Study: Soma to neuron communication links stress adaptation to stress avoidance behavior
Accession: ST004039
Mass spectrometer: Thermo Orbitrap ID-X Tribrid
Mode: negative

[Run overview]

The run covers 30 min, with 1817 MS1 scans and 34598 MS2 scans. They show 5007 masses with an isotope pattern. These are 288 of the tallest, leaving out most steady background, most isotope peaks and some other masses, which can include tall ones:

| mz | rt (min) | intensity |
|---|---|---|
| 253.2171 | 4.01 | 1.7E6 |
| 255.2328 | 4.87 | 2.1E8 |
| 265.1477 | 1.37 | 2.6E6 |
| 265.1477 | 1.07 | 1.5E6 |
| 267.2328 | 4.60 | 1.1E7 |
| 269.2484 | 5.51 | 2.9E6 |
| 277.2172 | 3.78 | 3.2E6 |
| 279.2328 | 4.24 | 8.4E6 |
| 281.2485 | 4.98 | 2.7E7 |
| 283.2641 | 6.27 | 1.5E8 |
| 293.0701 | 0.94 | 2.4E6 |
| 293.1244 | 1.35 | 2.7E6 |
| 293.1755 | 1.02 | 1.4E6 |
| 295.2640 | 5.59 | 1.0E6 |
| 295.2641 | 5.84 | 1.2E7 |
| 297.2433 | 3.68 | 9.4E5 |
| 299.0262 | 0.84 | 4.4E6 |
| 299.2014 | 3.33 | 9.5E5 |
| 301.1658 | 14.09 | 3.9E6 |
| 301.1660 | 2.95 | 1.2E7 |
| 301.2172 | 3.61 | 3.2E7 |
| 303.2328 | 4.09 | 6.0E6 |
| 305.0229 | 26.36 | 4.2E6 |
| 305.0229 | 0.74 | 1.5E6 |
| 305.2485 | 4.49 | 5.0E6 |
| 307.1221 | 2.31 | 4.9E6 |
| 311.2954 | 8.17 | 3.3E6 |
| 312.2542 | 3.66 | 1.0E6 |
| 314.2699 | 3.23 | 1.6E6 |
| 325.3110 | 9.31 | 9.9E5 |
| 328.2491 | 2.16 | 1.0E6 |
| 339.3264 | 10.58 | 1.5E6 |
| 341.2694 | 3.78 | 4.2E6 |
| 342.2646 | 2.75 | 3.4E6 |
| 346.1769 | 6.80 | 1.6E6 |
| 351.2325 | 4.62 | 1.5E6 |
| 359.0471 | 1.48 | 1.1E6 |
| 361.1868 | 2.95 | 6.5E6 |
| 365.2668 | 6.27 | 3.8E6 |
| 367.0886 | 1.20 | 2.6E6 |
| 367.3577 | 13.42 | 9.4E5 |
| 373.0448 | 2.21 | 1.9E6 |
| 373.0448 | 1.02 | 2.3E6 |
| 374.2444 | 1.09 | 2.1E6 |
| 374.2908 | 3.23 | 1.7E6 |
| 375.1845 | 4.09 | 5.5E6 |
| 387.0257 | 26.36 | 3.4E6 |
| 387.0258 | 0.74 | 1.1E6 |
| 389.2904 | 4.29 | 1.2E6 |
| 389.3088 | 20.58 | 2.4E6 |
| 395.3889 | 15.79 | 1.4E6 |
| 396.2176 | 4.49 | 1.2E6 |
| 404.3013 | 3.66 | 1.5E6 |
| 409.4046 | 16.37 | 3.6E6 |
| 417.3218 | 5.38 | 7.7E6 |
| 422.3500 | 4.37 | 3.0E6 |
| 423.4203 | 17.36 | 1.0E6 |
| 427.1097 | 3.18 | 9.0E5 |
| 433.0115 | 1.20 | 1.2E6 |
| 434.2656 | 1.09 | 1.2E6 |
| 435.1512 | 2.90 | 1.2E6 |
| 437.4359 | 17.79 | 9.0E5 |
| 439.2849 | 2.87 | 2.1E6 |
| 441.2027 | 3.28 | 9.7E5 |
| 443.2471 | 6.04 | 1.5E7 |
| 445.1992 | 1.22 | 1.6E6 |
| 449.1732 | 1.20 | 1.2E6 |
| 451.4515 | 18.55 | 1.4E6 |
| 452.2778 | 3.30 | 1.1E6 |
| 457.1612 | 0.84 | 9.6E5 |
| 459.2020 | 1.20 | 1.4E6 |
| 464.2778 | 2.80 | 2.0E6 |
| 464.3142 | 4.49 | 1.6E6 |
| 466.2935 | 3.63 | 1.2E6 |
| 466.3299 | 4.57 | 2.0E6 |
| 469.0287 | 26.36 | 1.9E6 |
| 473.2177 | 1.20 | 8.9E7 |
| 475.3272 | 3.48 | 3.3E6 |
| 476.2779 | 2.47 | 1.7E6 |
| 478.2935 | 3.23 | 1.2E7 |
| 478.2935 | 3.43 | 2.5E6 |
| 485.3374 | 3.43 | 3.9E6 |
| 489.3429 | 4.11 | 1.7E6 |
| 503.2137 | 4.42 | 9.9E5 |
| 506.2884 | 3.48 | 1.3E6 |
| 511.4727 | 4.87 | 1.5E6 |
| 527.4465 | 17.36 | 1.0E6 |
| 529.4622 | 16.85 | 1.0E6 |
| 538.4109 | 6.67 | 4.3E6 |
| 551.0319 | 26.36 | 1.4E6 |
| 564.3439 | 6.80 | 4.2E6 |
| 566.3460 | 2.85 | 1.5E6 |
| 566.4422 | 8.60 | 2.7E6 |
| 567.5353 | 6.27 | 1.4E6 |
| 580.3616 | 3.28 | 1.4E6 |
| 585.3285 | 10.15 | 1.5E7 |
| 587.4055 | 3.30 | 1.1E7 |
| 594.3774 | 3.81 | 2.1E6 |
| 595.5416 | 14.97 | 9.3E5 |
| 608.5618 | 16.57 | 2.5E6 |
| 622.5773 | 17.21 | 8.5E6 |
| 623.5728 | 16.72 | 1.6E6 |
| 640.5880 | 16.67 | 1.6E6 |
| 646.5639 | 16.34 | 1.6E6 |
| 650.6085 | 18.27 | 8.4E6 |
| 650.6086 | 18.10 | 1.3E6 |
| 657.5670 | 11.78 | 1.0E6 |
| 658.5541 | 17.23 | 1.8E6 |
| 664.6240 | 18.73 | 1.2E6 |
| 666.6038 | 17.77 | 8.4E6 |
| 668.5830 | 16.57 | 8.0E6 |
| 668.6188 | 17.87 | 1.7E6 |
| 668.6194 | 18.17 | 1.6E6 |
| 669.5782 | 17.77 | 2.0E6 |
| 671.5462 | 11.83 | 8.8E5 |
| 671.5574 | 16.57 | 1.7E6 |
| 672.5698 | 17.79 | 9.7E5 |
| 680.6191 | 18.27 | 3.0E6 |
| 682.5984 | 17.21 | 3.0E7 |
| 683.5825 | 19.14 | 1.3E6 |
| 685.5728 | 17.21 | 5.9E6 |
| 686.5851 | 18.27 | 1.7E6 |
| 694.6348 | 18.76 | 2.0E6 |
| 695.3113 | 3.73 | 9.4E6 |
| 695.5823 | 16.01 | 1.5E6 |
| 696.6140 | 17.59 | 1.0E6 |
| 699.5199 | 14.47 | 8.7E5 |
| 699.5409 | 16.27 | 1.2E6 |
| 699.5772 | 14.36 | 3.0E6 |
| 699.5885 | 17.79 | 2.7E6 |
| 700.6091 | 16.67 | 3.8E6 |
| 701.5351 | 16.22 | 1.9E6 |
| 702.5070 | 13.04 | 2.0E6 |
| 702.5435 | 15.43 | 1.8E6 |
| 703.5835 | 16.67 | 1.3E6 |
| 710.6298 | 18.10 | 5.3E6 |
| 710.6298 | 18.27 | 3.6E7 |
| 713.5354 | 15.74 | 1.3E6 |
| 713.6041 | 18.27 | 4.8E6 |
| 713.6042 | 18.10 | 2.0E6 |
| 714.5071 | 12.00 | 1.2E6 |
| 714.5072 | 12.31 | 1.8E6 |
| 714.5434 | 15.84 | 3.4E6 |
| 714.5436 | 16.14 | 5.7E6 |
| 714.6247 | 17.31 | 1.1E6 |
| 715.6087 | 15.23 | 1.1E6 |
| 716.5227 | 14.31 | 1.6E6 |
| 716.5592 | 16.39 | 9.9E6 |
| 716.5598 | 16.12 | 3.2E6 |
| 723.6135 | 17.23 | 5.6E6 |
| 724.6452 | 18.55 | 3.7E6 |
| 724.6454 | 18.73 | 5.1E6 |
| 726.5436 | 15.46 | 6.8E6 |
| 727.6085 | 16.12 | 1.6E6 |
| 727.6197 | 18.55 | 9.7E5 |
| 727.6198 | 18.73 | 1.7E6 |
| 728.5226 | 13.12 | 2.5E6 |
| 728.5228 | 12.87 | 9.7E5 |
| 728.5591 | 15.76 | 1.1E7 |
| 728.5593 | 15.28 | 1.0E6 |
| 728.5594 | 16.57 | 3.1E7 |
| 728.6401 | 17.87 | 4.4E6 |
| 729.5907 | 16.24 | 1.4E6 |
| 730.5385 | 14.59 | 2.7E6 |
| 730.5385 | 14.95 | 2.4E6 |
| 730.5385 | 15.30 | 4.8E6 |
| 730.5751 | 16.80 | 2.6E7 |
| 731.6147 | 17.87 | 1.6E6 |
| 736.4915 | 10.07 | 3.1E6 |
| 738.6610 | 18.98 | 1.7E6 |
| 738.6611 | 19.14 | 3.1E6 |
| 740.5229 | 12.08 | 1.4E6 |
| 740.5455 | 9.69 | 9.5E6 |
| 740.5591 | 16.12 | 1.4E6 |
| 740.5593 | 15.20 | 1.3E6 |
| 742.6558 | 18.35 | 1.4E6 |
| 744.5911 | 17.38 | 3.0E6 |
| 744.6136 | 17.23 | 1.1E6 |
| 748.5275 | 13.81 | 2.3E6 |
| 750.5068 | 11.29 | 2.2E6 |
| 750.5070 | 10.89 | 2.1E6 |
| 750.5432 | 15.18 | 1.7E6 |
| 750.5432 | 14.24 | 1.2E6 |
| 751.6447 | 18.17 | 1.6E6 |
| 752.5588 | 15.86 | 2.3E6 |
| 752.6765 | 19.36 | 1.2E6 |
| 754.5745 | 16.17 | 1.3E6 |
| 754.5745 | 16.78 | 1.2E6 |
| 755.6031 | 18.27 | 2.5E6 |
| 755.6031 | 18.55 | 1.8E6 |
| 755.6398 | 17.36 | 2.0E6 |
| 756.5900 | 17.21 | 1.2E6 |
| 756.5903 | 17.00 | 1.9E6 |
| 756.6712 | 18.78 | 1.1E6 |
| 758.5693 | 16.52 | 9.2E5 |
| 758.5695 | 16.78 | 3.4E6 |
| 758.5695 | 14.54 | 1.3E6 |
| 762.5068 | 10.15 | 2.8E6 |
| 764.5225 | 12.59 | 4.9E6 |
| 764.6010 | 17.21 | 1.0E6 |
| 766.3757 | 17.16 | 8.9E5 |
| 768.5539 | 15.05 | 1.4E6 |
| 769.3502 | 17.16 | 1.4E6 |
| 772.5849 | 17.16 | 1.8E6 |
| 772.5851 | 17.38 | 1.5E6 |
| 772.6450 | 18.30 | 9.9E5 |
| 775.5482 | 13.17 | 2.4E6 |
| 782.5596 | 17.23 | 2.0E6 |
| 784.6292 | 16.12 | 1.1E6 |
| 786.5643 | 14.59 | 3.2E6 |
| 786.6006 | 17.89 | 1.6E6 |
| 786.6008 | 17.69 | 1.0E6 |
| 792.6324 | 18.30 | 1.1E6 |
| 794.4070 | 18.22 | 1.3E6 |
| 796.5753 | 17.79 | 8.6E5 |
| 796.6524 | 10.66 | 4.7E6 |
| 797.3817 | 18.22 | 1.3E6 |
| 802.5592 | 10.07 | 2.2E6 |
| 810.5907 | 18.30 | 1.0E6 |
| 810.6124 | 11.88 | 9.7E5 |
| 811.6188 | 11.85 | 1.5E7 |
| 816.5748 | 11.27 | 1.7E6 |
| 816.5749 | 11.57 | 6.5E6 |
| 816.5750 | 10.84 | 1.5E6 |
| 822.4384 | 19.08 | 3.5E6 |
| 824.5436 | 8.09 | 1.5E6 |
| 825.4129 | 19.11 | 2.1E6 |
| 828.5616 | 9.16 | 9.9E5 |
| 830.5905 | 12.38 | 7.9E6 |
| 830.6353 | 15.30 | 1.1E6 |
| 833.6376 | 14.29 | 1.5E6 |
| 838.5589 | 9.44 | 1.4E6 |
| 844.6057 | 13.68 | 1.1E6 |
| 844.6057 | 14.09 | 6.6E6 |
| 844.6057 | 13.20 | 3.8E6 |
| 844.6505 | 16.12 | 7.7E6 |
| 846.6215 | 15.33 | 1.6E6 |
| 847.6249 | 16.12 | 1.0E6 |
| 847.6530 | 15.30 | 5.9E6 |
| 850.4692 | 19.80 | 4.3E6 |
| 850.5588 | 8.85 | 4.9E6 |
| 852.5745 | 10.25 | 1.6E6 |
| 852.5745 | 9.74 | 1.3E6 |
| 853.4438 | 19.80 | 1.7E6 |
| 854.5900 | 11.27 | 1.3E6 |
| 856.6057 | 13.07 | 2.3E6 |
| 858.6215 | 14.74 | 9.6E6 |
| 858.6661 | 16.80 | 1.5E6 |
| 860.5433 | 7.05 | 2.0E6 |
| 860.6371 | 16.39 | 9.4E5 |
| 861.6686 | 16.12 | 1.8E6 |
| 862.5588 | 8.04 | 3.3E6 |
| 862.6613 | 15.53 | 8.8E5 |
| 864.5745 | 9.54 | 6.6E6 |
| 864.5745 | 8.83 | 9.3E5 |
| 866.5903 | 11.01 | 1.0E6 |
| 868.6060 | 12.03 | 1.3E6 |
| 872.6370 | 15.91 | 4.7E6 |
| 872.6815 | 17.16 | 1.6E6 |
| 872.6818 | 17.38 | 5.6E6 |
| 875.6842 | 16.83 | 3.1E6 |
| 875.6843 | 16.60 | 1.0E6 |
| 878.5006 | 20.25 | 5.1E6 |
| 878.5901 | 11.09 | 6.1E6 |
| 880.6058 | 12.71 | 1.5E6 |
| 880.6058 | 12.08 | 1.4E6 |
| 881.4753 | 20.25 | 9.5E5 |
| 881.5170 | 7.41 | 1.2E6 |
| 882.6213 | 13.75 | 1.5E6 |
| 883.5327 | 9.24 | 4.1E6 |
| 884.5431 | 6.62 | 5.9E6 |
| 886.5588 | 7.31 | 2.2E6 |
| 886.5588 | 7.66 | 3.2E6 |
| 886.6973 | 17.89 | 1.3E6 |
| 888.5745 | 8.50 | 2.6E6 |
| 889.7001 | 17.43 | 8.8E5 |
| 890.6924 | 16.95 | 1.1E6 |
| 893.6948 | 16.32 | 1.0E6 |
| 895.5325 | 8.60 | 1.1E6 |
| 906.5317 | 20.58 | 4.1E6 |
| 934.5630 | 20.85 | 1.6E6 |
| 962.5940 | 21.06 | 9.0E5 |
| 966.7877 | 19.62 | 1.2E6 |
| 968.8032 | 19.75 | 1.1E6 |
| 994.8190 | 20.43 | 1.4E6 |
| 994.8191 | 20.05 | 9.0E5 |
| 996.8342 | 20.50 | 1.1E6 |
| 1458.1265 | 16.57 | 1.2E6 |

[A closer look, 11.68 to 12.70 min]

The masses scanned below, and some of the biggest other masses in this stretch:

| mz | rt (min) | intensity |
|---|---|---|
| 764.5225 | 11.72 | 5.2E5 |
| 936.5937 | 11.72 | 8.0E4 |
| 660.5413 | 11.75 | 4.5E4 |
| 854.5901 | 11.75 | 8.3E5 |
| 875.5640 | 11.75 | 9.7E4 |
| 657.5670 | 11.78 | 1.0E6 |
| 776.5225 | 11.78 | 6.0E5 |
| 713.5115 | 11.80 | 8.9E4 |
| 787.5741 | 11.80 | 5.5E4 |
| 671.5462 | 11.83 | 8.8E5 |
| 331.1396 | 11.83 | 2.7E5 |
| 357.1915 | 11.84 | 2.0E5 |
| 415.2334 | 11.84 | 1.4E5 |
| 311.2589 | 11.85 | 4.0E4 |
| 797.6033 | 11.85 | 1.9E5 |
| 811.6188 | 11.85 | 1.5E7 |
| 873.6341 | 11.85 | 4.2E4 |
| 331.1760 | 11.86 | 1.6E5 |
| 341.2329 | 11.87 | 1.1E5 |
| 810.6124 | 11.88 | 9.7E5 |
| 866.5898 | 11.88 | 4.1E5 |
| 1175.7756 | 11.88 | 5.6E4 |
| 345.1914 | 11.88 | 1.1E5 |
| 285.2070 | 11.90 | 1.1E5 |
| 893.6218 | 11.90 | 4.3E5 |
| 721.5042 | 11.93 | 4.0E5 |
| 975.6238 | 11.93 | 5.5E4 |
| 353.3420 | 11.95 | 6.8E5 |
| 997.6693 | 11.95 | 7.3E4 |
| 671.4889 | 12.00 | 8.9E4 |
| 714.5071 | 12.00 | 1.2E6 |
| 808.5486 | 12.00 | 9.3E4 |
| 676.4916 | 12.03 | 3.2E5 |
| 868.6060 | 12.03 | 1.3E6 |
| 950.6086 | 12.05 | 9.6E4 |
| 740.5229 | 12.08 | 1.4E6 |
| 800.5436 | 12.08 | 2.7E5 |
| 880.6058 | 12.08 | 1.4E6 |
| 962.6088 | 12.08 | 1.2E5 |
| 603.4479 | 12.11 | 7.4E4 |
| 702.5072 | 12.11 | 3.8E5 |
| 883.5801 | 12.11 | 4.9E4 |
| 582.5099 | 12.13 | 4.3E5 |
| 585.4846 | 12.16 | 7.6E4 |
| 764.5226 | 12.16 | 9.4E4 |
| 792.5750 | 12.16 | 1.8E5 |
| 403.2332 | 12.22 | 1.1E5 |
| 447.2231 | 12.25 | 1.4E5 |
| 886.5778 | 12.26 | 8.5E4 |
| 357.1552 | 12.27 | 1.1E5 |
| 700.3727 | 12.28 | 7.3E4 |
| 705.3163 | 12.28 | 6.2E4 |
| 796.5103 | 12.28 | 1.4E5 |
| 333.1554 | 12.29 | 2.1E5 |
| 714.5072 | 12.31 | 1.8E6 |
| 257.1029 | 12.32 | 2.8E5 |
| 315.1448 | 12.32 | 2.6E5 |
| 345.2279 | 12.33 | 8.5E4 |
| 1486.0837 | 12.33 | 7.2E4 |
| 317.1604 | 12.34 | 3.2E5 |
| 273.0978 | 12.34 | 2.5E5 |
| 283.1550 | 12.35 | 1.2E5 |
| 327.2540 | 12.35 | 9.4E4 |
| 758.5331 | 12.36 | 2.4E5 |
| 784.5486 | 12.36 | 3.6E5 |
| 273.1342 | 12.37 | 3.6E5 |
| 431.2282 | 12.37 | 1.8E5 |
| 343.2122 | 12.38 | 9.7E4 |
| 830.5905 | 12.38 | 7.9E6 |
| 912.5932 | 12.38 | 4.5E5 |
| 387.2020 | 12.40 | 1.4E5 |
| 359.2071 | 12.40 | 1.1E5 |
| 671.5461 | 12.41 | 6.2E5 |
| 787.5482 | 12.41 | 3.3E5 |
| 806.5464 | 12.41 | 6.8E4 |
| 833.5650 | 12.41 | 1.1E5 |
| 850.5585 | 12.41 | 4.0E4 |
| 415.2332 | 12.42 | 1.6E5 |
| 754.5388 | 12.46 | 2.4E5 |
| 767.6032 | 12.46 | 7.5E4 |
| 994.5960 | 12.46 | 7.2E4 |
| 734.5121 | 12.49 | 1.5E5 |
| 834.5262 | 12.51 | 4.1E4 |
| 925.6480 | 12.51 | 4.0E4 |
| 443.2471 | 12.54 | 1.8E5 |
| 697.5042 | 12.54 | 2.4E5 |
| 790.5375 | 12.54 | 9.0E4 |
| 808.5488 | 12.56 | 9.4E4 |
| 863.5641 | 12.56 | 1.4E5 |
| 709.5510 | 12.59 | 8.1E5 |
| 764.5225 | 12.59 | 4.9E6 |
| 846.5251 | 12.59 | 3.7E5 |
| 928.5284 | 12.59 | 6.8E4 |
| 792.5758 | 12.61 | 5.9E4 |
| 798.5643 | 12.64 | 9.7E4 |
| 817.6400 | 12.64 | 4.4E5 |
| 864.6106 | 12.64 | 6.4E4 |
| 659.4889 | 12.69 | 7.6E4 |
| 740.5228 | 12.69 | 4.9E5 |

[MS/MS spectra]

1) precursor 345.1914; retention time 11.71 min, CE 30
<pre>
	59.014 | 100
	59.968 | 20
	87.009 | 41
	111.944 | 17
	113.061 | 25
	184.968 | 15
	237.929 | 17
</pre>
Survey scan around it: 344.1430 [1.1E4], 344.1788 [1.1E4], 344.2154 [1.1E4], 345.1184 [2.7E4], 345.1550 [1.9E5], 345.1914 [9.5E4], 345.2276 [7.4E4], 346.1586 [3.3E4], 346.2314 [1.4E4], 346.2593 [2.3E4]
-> Composition C17H29O7-; not identified further.
Peaks:
59.014 = C2H3O2-
87.009 = C3H3O3-
113.061 = C6H9O2-

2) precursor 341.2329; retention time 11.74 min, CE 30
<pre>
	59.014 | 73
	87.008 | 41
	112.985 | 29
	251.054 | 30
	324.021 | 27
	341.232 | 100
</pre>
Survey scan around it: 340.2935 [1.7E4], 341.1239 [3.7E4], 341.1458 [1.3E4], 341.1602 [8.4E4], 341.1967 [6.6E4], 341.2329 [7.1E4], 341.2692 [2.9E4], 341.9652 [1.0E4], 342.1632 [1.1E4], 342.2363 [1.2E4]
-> Composition C19H33O5-; not identified further.
Peaks:
59.014 = C2H3O2-
87.008 = C3H3O3-
341.232 = C19H33O5- precursor

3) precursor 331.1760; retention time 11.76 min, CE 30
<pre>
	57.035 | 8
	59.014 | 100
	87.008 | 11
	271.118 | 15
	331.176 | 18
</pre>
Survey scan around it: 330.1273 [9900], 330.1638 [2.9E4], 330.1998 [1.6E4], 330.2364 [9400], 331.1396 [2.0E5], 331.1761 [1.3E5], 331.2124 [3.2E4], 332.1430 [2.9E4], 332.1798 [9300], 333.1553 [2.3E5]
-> Composition C16H27O7-; not identified further.
Peaks:
57.035 = C3H5O-
59.014 = C2H3O2-
87.008 = C3H3O3-
271.118 = C13H19O6- (loss of C3H8O)
331.176 = C16H27O7- precursor

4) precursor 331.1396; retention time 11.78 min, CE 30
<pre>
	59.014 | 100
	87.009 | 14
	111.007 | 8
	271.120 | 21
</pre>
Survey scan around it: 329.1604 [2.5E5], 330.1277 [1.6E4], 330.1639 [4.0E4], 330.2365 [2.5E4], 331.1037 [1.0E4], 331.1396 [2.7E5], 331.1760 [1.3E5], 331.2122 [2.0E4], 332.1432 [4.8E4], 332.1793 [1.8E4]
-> Composition C15H23O8-; not identified further.
Peaks:
59.014 = C2H3O2-
87.009 = C3H3O3-
271.120 = C13H19O6- (loss of C2H4O2)

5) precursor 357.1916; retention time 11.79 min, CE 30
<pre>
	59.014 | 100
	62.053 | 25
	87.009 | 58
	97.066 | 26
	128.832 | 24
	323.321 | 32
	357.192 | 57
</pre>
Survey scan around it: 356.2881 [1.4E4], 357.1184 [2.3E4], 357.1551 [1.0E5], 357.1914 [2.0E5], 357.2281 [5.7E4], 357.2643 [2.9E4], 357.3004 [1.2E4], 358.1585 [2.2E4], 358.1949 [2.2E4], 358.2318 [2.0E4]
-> Composition C18H29O7-; not identified further.
Peaks:
59.014 = C2H3O2-
87.009 = C3H3O3-
97.066 = C6H9O-
357.192 = C18H29O7- precursor

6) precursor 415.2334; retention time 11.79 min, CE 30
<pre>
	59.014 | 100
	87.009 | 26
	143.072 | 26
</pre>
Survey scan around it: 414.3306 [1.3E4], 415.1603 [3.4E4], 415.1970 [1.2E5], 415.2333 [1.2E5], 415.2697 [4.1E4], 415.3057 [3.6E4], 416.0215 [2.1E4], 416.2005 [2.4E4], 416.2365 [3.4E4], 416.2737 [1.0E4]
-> Composition C21H35O8-; not identified further.
Peaks:
59.014 = C2H3O2-
87.009 = C3H3O3-
143.072 = C7H11O3-

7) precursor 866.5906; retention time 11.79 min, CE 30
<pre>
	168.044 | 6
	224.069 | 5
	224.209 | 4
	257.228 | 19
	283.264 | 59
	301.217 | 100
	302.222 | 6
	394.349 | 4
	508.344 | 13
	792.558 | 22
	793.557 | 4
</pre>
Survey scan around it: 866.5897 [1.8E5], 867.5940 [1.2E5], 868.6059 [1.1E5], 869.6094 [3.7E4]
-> [M+CH3COO]- of PC 18:0_20:5, C46H82NO8P (rule-based lipid annotation).
Peaks:
168.044 = C4H11NO4P-
224.069 = C7H15NO5P-
257.228 = C19H29-
283.264 = C18H35O2-
301.217 = C20H29O2-

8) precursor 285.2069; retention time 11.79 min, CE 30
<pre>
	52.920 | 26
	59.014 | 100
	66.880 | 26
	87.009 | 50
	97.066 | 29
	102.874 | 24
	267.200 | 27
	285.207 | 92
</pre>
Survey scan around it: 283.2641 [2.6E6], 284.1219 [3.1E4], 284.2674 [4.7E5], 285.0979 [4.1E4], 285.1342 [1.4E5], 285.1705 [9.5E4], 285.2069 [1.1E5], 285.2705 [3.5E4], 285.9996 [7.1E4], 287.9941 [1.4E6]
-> Composition C16H29O4-; not identified further.
Peaks:
59.014 = C2H3O2-
87.009 = C3H3O3- (loss of C13H26O)
97.066 = C6H9O- (loss of C10H20O3)
285.207 = C16H29O4- precursor

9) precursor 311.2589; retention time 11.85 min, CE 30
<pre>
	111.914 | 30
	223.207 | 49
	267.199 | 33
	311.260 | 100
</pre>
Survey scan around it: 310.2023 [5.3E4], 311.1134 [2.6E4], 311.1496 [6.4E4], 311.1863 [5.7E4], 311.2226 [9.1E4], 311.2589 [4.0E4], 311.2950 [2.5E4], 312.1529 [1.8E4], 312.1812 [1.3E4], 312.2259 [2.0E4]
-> Composition C19H35O3-; not identified further. The spectrum may be mixed.

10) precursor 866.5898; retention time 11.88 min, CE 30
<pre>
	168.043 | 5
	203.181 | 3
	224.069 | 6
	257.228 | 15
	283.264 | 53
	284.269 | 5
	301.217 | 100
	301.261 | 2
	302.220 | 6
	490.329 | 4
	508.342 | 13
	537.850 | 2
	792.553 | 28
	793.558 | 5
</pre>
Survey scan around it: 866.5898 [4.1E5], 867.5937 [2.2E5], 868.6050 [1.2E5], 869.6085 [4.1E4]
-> Level 3: PC 18:0_20:5 | C46H82NO8P | [M+CH3COO]-. Double-bond positions are not determined.
Peaks:
168.043 = C4H11NO4P-
224.069 = C7H15NO5P-
257.228 = C19H29-
283.264 = C18H35O2-
301.217 = C20H29O2-
508.342 = C25H51NO7P-
792.553 = C45H79NO8P- (loss of C3H6O2)

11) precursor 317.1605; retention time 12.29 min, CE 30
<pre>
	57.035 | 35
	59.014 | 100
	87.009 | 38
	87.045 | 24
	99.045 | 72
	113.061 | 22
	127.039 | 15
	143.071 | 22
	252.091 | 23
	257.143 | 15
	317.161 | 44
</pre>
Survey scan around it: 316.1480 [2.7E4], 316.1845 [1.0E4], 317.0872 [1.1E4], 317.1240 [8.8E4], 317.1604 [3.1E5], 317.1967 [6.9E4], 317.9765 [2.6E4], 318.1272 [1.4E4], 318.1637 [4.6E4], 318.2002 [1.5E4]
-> Composition C15H25O7-; not identified further.
Peaks:
57.035 = C3H5O-
59.014 = C2H3O2-
87.009 = C3H3O3-
87.045 = C4H7O2-
99.045 = C5H7O2-
113.061 = C6H9O2-
127.039 = C6H7O3- (loss of C9H18O4)
143.071 = C7H11O3- (loss of C8H14O4)
317.161 = C15H25O7- precursor

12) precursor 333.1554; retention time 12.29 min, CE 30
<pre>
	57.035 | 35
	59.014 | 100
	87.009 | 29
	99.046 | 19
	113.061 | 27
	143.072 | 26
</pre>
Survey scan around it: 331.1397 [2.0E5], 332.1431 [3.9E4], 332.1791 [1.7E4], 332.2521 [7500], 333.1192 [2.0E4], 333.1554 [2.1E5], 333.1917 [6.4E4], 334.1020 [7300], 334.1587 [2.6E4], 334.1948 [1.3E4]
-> Composition C15H25O8-; not identified further.
Peaks:
57.035 = C3H5O-
59.014 = C2H3O2-
87.009 = C3H3O3-
99.046 = C5H7O2-
113.061 = C6H9O2-
143.072 = C7H11O3- (loss of C8H14O5)

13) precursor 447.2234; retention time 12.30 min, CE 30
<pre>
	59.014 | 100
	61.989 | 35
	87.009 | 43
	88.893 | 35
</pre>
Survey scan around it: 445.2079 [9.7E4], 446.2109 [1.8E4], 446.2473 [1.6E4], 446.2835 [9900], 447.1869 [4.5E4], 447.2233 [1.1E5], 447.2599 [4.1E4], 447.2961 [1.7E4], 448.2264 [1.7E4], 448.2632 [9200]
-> Composition C21H35O10-; not identified further.
Peaks:
59.014 = C2H3O2-
87.009 = C3H3O3-

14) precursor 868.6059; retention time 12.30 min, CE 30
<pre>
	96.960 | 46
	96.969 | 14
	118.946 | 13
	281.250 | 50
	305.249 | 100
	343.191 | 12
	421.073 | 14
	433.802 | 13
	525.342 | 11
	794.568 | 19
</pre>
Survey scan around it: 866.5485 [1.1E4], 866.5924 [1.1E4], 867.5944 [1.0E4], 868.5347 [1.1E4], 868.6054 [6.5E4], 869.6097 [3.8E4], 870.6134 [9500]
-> PC 18:1_20:3, C46H84NO8P, [M+CH3COO]-; phosphatidylcholine by its class-specific fragments.
Peaks:
96.969 = H2O4P-
305.249 = C20H33O2-
343.191 = C21H27O4-

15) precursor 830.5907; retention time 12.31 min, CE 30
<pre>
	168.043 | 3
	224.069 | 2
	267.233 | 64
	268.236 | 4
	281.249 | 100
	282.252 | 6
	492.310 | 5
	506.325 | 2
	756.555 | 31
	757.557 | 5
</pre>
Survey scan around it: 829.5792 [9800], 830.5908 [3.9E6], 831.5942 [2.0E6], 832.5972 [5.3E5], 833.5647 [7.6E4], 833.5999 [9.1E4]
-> Fragments are those of a phosphatidylcholine. Mass fits PC 17:1_18:1, C43H82NO8P, as [M+CH3COO]-. Double-bond positions are not determined.
Peaks:
267.233 = C17H31O2-
281.249 = C18H33O2-
492.310 = C24H47NO7P-
756.555 = C42H79NO8P- (loss of C3H6O2)

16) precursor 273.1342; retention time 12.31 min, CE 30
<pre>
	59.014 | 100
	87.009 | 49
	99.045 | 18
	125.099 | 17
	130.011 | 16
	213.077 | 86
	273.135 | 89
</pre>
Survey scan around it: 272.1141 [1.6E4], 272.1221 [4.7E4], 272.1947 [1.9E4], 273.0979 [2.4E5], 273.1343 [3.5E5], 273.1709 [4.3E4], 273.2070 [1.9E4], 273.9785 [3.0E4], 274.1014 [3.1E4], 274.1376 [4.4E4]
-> Composition C13H21O6-; not identified further.
Peaks:
59.014 = C2H3O2-
87.009 = C3H3O3- (loss of C10H18O3)
99.045 = C5H7O2- (loss of C8H14O4)
213.077 = C10H13O5- (loss of C3H8O)
273.135 = C13H21O6- precursor

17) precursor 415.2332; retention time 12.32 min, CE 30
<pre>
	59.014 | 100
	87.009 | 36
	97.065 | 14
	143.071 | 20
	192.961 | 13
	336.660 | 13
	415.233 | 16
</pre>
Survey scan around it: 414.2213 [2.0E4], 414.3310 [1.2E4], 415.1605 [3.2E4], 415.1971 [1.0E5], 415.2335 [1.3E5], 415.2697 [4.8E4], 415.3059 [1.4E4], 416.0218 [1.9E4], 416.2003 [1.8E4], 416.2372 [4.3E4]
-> Composition C21H35O8-; not identified further.
Peaks:
59.014 = C2H3O2-
87.009 = C3H3O3-
97.065 = C6H9O-
143.071 = C7H11O3-
415.233 = C21H35O8- precursor

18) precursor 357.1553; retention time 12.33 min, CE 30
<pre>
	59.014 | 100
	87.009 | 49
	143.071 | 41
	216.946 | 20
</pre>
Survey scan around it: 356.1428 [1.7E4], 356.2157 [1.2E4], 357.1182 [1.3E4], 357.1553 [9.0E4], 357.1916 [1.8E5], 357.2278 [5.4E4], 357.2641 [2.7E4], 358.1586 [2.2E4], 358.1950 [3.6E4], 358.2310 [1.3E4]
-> Composition C17H25O8-; not identified further.
Peaks:
59.014 = C2H3O2-
87.009 = C3H3O3-
143.071 = C7H11O3-

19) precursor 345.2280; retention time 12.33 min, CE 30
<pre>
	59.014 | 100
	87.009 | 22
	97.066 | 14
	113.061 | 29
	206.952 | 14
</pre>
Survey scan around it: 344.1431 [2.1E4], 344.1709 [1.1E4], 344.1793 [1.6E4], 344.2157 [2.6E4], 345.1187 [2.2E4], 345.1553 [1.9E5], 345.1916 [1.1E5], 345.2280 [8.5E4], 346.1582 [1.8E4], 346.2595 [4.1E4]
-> Composition C18H33O6-; not identified further.
Peaks:
59.014 = C2H3O2-
87.009 = C3H3O3-
97.066 = C6H9O-
113.061 = C6H9O2-

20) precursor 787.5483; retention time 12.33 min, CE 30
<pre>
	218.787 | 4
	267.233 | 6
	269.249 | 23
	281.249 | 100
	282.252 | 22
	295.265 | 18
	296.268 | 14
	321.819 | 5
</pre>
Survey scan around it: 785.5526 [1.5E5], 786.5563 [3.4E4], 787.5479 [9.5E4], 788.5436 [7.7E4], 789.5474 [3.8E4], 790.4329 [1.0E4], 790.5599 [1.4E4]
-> Composition C43H80O10P-; not identified further. Class: Glycerophospholipids.
Peaks:
267.233 = C17H31O2-
269.249 = C17H33O2-
281.249 = C18H33O2-

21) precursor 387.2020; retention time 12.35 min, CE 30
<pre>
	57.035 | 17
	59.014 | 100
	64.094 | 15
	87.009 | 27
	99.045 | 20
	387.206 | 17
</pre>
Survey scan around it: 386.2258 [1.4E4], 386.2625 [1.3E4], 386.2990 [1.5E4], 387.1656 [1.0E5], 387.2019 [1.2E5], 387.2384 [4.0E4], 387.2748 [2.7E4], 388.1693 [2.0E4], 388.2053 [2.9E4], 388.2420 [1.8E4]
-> Composition C19H31O8-; not identified further.
Peaks:
57.035 = C3H5O-
59.014 = C2H3O2-
87.009 = C3H3O3-
99.045 = C5H7O2-
387.206 = C19H31O8- precursor

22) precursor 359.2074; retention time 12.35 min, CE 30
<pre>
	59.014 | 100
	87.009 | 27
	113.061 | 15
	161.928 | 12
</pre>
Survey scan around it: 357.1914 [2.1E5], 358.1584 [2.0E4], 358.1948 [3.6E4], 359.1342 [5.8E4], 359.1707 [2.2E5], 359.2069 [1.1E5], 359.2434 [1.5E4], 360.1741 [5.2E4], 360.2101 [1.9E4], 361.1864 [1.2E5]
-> Composition C18H31O7-; not identified further.
Peaks:
59.014 = C2H3O2-
87.009 = C3H3O3-
113.061 = C6H9O2-

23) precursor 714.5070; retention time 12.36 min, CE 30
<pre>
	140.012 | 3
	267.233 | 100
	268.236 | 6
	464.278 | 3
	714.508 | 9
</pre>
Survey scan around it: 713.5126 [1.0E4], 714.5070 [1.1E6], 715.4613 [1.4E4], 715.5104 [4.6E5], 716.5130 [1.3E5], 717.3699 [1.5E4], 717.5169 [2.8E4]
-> Fragments are those of a phosphatidylethanolamine. Mass fits PE 17:1_17:1, C39H74NO8P, as [M-H]-.
Peaks:
267.233 = C17H31O2-
714.508 = C39H73NO8P- precursor

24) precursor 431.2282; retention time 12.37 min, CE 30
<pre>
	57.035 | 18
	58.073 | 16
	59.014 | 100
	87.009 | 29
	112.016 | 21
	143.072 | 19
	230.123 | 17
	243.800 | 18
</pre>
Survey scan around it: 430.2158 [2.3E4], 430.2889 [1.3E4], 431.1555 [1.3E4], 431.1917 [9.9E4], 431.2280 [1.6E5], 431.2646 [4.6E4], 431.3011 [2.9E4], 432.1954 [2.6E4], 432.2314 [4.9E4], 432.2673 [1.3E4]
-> Composition C21H35O9-; not identified further.
Peaks:
57.035 = C3H5O-
59.014 = C2H3O2-
87.009 = C3H3O3-
112.016 = C5H4O3-•
143.072 = C7H11O3-

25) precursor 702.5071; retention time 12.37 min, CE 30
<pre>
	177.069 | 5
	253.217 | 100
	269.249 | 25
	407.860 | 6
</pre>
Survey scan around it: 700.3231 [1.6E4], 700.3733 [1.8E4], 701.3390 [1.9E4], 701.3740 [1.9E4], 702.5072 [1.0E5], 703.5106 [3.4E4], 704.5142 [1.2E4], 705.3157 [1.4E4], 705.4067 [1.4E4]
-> [M-H]- of PE 33:1, C38H74NO8P.
Peaks:
177.069 = C7H14O3P-
253.217 = C16H29O2-
269.249 = C17H33O2-

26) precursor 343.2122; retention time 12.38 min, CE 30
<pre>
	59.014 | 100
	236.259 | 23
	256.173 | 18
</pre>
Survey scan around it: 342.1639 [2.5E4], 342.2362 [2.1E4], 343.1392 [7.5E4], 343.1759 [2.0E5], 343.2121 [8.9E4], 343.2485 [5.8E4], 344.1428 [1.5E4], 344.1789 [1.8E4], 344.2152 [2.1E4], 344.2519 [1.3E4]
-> Composition C18H31O6-; not identified further.
Peaks:
59.014 = C2H3O2-

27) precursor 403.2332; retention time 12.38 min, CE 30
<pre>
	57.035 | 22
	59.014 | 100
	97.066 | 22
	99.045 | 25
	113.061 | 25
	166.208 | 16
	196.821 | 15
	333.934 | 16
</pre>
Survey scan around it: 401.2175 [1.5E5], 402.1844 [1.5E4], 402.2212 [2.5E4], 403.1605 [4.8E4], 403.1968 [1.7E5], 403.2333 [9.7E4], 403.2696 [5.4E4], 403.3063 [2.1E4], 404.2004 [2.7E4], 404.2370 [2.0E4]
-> Composition C20H35O8-; not identified further.
Peaks:
57.035 = C3H5O-
59.014 = C2H3O2-
97.066 = C6H9O-
99.045 = C5H7O2-
113.061 = C6H9O2-

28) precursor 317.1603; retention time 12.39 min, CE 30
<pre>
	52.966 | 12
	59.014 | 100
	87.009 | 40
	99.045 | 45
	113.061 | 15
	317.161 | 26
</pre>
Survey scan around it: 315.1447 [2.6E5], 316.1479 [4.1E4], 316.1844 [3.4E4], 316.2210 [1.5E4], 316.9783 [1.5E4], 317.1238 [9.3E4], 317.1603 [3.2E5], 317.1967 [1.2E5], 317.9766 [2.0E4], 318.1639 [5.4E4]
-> Composition C15H25O7-; not identified further.
Peaks:
59.014 = C2H3O2-
87.009 = C3H3O3-
99.045 = C5H7O2-
113.061 = C6H9O2-
317.161 = C15H25O7- precursor

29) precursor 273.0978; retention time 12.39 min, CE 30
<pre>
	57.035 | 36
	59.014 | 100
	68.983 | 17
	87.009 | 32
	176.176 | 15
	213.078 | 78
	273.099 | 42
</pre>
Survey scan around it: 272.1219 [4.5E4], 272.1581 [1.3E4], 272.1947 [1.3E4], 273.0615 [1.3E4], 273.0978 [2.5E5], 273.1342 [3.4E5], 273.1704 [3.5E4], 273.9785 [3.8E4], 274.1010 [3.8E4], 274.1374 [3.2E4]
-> Composition C12H17O7-; not identified further.
Peaks:
57.035 = C3H5O-
59.014 = C2H3O2-
87.009 = C3H3O3- (loss of C9H14O4)
213.078 = C10H13O5- (loss of C2H4O2)
273.099 = C12H17O7- precursor

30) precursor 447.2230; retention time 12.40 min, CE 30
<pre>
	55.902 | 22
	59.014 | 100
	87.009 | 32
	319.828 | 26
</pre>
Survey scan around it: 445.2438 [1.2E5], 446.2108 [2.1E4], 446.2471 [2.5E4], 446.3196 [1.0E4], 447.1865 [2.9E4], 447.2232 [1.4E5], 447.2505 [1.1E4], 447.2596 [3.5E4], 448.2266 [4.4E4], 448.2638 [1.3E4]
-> Composition C21H35O10-; not identified further.
Peaks:
59.014 = C2H3O2-
87.009 = C3H3O3-

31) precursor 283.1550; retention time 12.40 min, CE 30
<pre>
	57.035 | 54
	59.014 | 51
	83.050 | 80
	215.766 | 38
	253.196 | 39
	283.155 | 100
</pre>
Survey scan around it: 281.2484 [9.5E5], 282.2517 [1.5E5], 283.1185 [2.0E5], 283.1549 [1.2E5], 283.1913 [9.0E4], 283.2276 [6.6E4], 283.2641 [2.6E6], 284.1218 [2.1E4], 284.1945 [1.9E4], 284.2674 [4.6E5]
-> Composition C15H23O5-; not identified further.
Peaks:
57.035 = C3H5O-
59.014 = C2H3O2-
83.050 = C5H7O-
283.155 = C15H23O5- precursor

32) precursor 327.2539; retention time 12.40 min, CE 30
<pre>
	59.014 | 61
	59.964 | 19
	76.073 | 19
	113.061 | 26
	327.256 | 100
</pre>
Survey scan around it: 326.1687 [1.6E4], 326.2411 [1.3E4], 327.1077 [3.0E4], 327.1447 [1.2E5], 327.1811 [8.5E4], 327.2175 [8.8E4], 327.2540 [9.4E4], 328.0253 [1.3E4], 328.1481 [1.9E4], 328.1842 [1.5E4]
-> Composition C19H35O4-; not identified further.
Peaks:
59.014 = C2H3O2-
113.061 = C6H9O2-
327.256 = C19H35O4- precursor

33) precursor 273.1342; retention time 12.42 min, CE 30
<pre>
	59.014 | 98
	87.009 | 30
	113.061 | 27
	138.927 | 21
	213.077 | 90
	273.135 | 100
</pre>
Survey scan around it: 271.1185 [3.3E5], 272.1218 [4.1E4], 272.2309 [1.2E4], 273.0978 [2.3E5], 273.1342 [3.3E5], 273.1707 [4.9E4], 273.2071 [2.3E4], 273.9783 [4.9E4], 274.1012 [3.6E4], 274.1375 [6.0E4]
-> Composition C13H21O6-; not identified further.
Peaks:
59.014 = C2H3O2-
87.009 = C3H3O3- (loss of C10H18O3)
113.061 = C6H9O2- (loss of C7H12O4)
213.077 = C10H13O5- (loss of C3H8O)
273.135 = C13H21O6- precursor

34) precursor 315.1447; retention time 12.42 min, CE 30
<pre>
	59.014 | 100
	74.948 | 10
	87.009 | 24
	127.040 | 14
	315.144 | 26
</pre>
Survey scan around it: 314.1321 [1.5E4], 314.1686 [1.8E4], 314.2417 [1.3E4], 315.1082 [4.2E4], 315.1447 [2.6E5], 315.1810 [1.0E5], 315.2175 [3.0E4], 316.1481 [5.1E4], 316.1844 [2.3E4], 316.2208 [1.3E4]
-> Composition C15H23O7-; not identified further.
Peaks:
59.014 = C2H3O2-
87.009 = C3H3O3-
127.040 = C6H7O3- (loss of C9H16O4)
315.144 = C15H23O7- precursor

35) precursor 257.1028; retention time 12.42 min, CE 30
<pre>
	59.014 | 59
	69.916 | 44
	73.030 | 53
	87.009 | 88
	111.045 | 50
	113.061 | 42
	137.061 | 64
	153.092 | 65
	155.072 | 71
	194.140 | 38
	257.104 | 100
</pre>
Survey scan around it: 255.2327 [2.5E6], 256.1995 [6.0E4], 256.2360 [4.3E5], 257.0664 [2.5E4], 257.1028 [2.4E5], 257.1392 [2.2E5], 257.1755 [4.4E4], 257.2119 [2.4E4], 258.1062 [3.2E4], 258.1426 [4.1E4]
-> Composition C12H17O6-; not identified further.
Chance of each structure for C12H18O6 [M-H]-:
CC(=O)C1(C)CC2(O)OC(C)(C(C)=O)OC2(C)O1 11%
8alpha-Acetoxy-5alpha-hydroxy-7-oxodecan-10-olide, CC(=O)OC1CC(C)OC(=O)CCC(O)CC1=O 3%
other 86%
Peaks:
59.014 = C2H3O2- (loss of C10H14O4)
73.030 = C3H5O2- (loss of C9H12O4)
87.009 = C3H3O3- (loss of C9H14O3)
111.045 = C6H7O2- (loss of C6H10O4)
113.061 = C6H9O2- (loss of C6H8O4)
137.061 = C8H9O2- (loss of C4H8O4)
153.092 = C9H13O2- (loss of C3H4O4)
155.072 = C8H11O3- (loss of C4H6O3)
257.104 = C12H17O6- precursor

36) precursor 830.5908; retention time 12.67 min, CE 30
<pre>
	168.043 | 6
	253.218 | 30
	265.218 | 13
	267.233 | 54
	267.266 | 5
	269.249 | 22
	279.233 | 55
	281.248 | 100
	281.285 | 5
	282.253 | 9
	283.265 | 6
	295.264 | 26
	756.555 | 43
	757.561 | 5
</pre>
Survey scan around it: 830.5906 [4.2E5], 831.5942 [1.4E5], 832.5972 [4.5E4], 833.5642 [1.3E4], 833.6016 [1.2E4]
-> phosphatidylcholine; PC 35:2; C43H82NO8P; [M+CH3COO]-.
Peaks:
168.043 = C4H11NO4P-
253.218 = C16H29O2-
265.218 = C17H29O2-
267.233 = C17H31O2-
269.249 = C17H33O2-
279.233 = C18H31O2-
281.248 = C18H33O2-
281.285 = C19H37O-
283.265 = C18H35O2-
295.264 = C19H35O2-
756.555 = C42H79NO8P- (loss of C3H6O2)

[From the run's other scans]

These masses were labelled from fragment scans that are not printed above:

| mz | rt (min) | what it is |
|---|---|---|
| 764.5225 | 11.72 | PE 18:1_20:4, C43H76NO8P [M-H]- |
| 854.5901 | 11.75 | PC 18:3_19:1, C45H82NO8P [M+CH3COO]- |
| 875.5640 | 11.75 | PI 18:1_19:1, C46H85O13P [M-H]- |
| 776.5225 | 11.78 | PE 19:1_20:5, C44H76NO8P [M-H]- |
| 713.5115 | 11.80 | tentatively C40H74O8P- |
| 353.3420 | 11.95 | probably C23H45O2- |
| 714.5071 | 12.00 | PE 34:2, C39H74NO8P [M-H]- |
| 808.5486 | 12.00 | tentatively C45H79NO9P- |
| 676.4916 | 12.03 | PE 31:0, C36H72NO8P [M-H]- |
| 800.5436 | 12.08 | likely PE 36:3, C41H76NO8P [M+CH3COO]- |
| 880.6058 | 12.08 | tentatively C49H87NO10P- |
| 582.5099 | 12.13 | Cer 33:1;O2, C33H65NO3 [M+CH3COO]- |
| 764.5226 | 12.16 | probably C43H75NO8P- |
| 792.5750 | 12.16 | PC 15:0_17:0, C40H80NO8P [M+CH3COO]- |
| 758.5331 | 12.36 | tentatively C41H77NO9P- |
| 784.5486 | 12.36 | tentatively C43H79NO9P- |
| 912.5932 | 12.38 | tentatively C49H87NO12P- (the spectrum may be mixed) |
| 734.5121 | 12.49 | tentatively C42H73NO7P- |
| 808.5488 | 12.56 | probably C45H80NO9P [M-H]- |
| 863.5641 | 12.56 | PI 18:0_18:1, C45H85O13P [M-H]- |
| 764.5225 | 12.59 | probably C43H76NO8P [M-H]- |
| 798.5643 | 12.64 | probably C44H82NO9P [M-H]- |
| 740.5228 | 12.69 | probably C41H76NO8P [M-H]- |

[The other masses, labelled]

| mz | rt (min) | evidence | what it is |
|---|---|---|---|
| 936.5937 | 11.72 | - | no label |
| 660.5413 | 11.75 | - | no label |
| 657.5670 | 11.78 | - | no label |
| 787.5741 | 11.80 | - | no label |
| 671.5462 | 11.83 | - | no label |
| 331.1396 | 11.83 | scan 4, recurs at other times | C15H23O8- (perhaps background, or a peak's tail) |
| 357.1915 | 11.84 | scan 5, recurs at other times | C18H29O7- (perhaps background, or a peak's tail) |
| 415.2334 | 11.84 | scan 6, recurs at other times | C21H35O8- (perhaps background, or a peak's tail) |
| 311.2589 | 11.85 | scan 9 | probably C19H35O3- (the spectrum may be mixed) |
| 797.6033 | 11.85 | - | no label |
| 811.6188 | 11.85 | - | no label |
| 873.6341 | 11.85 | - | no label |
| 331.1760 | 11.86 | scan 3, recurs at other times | C16H27O7- (perhaps background, or a peak's tail) |
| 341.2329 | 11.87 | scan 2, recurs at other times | C19H33O5- (perhaps background, or a peak's tail) |
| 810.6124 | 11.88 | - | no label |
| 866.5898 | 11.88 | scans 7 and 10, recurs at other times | PC 18:0_20:5, C46H82NO8P [M+CH3COO]- (perhaps background, or a peak's tail) |
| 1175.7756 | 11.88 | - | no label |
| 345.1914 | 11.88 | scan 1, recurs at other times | C17H29O7- (perhaps background, or a peak's tail) |
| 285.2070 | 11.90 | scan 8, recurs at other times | C16H29O4- (perhaps background, or a peak's tail) |
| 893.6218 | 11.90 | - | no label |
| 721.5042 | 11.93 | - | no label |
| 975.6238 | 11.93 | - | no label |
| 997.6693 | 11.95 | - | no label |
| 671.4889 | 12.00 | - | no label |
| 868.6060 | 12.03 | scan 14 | PC 18:1_20:3, C46H84NO8P [M+CH3COO]- |
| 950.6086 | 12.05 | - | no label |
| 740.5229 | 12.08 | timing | probably [M-H]- of the molecule that gives 800.5436 (likely PE 36:3) |
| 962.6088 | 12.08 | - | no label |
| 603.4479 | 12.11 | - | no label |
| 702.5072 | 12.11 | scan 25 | PE 33:1, C38H74NO8P [M-H]- |
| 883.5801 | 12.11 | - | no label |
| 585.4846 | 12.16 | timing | probably [M+NO3]- of the molecule that gives 582.5099 (Cer 33:1;O2) |
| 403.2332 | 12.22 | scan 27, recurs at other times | C20H35O8- (perhaps background, or a peak's tail) |
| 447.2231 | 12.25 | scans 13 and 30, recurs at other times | C21H35O10- (perhaps background, or a peak's tail) |
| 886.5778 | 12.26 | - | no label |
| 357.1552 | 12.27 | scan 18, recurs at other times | C17H25O8- (perhaps background, or a peak's tail) |
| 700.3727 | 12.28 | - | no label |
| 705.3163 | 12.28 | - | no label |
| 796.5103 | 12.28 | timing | probably [M-H+CH3COONa]- of the molecule that gives 714.5072 (PE 17:1_17:1) |
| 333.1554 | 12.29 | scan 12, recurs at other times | C15H25O8- (perhaps background, or a peak's tail) |
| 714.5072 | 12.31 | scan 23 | PE 17:1_17:1, C39H74NO8P [M-H]- |
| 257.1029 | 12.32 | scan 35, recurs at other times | C12H17O6- (perhaps background, or a peak's tail) |
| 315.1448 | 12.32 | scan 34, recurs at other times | C15H23O7- (perhaps background, or a peak's tail) |
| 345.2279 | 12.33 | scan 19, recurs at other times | C18H33O6- (perhaps background, or a peak's tail) |
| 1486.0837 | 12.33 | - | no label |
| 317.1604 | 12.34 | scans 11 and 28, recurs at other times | C15H25O7- (perhaps background, or a peak's tail) |
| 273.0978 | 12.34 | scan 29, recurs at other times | C12H17O7- (perhaps background, or a peak's tail) |
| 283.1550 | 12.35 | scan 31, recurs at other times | C15H23O5- (perhaps background, or a peak's tail) |
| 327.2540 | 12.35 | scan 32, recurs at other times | C19H35O4- (perhaps background, or a peak's tail) |
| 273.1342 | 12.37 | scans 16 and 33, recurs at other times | C13H21O6- (perhaps background, or a peak's tail) |
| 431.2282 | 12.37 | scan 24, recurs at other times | C21H35O9- (perhaps background, or a peak's tail) |
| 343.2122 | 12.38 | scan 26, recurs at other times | C18H31O6- (perhaps background, or a peak's tail) |
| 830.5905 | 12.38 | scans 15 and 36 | PC 17:1_18:1, C43H82NO8P [M+CH3COO]- |
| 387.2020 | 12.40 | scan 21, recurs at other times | C19H31O8- (perhaps background, or a peak's tail) |
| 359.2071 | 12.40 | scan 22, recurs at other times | C18H31O7- (perhaps background, or a peak's tail) |
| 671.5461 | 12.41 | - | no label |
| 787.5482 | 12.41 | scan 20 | C43H80O10P- |
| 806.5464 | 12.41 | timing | probably [M+Cl]- of the molecule that gives 830.5905 (PC 17:1_18:1) |
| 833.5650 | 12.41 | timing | probably [M+NO3]- of the molecule that gives 830.5905 (PC 17:1_18:1) |
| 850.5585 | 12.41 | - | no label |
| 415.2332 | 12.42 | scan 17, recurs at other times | C21H35O8- (perhaps background, or a peak's tail) |
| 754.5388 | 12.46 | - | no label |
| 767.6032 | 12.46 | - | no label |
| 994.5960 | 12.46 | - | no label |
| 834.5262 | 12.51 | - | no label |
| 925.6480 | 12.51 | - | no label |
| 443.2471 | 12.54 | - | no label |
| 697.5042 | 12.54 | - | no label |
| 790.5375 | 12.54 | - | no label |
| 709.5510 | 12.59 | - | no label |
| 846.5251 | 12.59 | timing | probably [M-H+CH3COONa]- of the molecule that gives 764.5225 (C43H76NO8P) |
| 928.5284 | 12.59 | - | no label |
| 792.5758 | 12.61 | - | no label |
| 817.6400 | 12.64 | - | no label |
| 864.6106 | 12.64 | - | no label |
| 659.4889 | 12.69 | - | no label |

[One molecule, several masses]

- At 12.08 min, 2 masses probably come from one molecule, likely PE 36:3 (C41H76NO8P): 800.5436 [M+CH3COO]- and 740.5229 [M-H]-.
- At 12.13 min, 2 masses probably come from one molecule, Cer 33:1;O2 (C33H65NO3): 582.5099 [M+CH3COO]- and 585.4846 [M+NO3]-.
- At 12.31 min, 2 masses probably come from one molecule, PE 17:1_17:1 (C39H74NO8P): 714.5072 [M-H]- and 796.5103 [M-H+CH3COONa]-.
- At 12.38 min, 3 masses probably come from one molecule, PC 17:1_18:1 (C43H82NO8P): 830.5905 [M+CH3COO]-, 806.5464 [M+Cl]- and 833.5650 [M+NO3]-.
- At 12.59 min, 2 masses probably come from one molecule, C43H76NO8P: 764.5225 [M-H]- and 846.5251 [M-H+CH3COONa]-.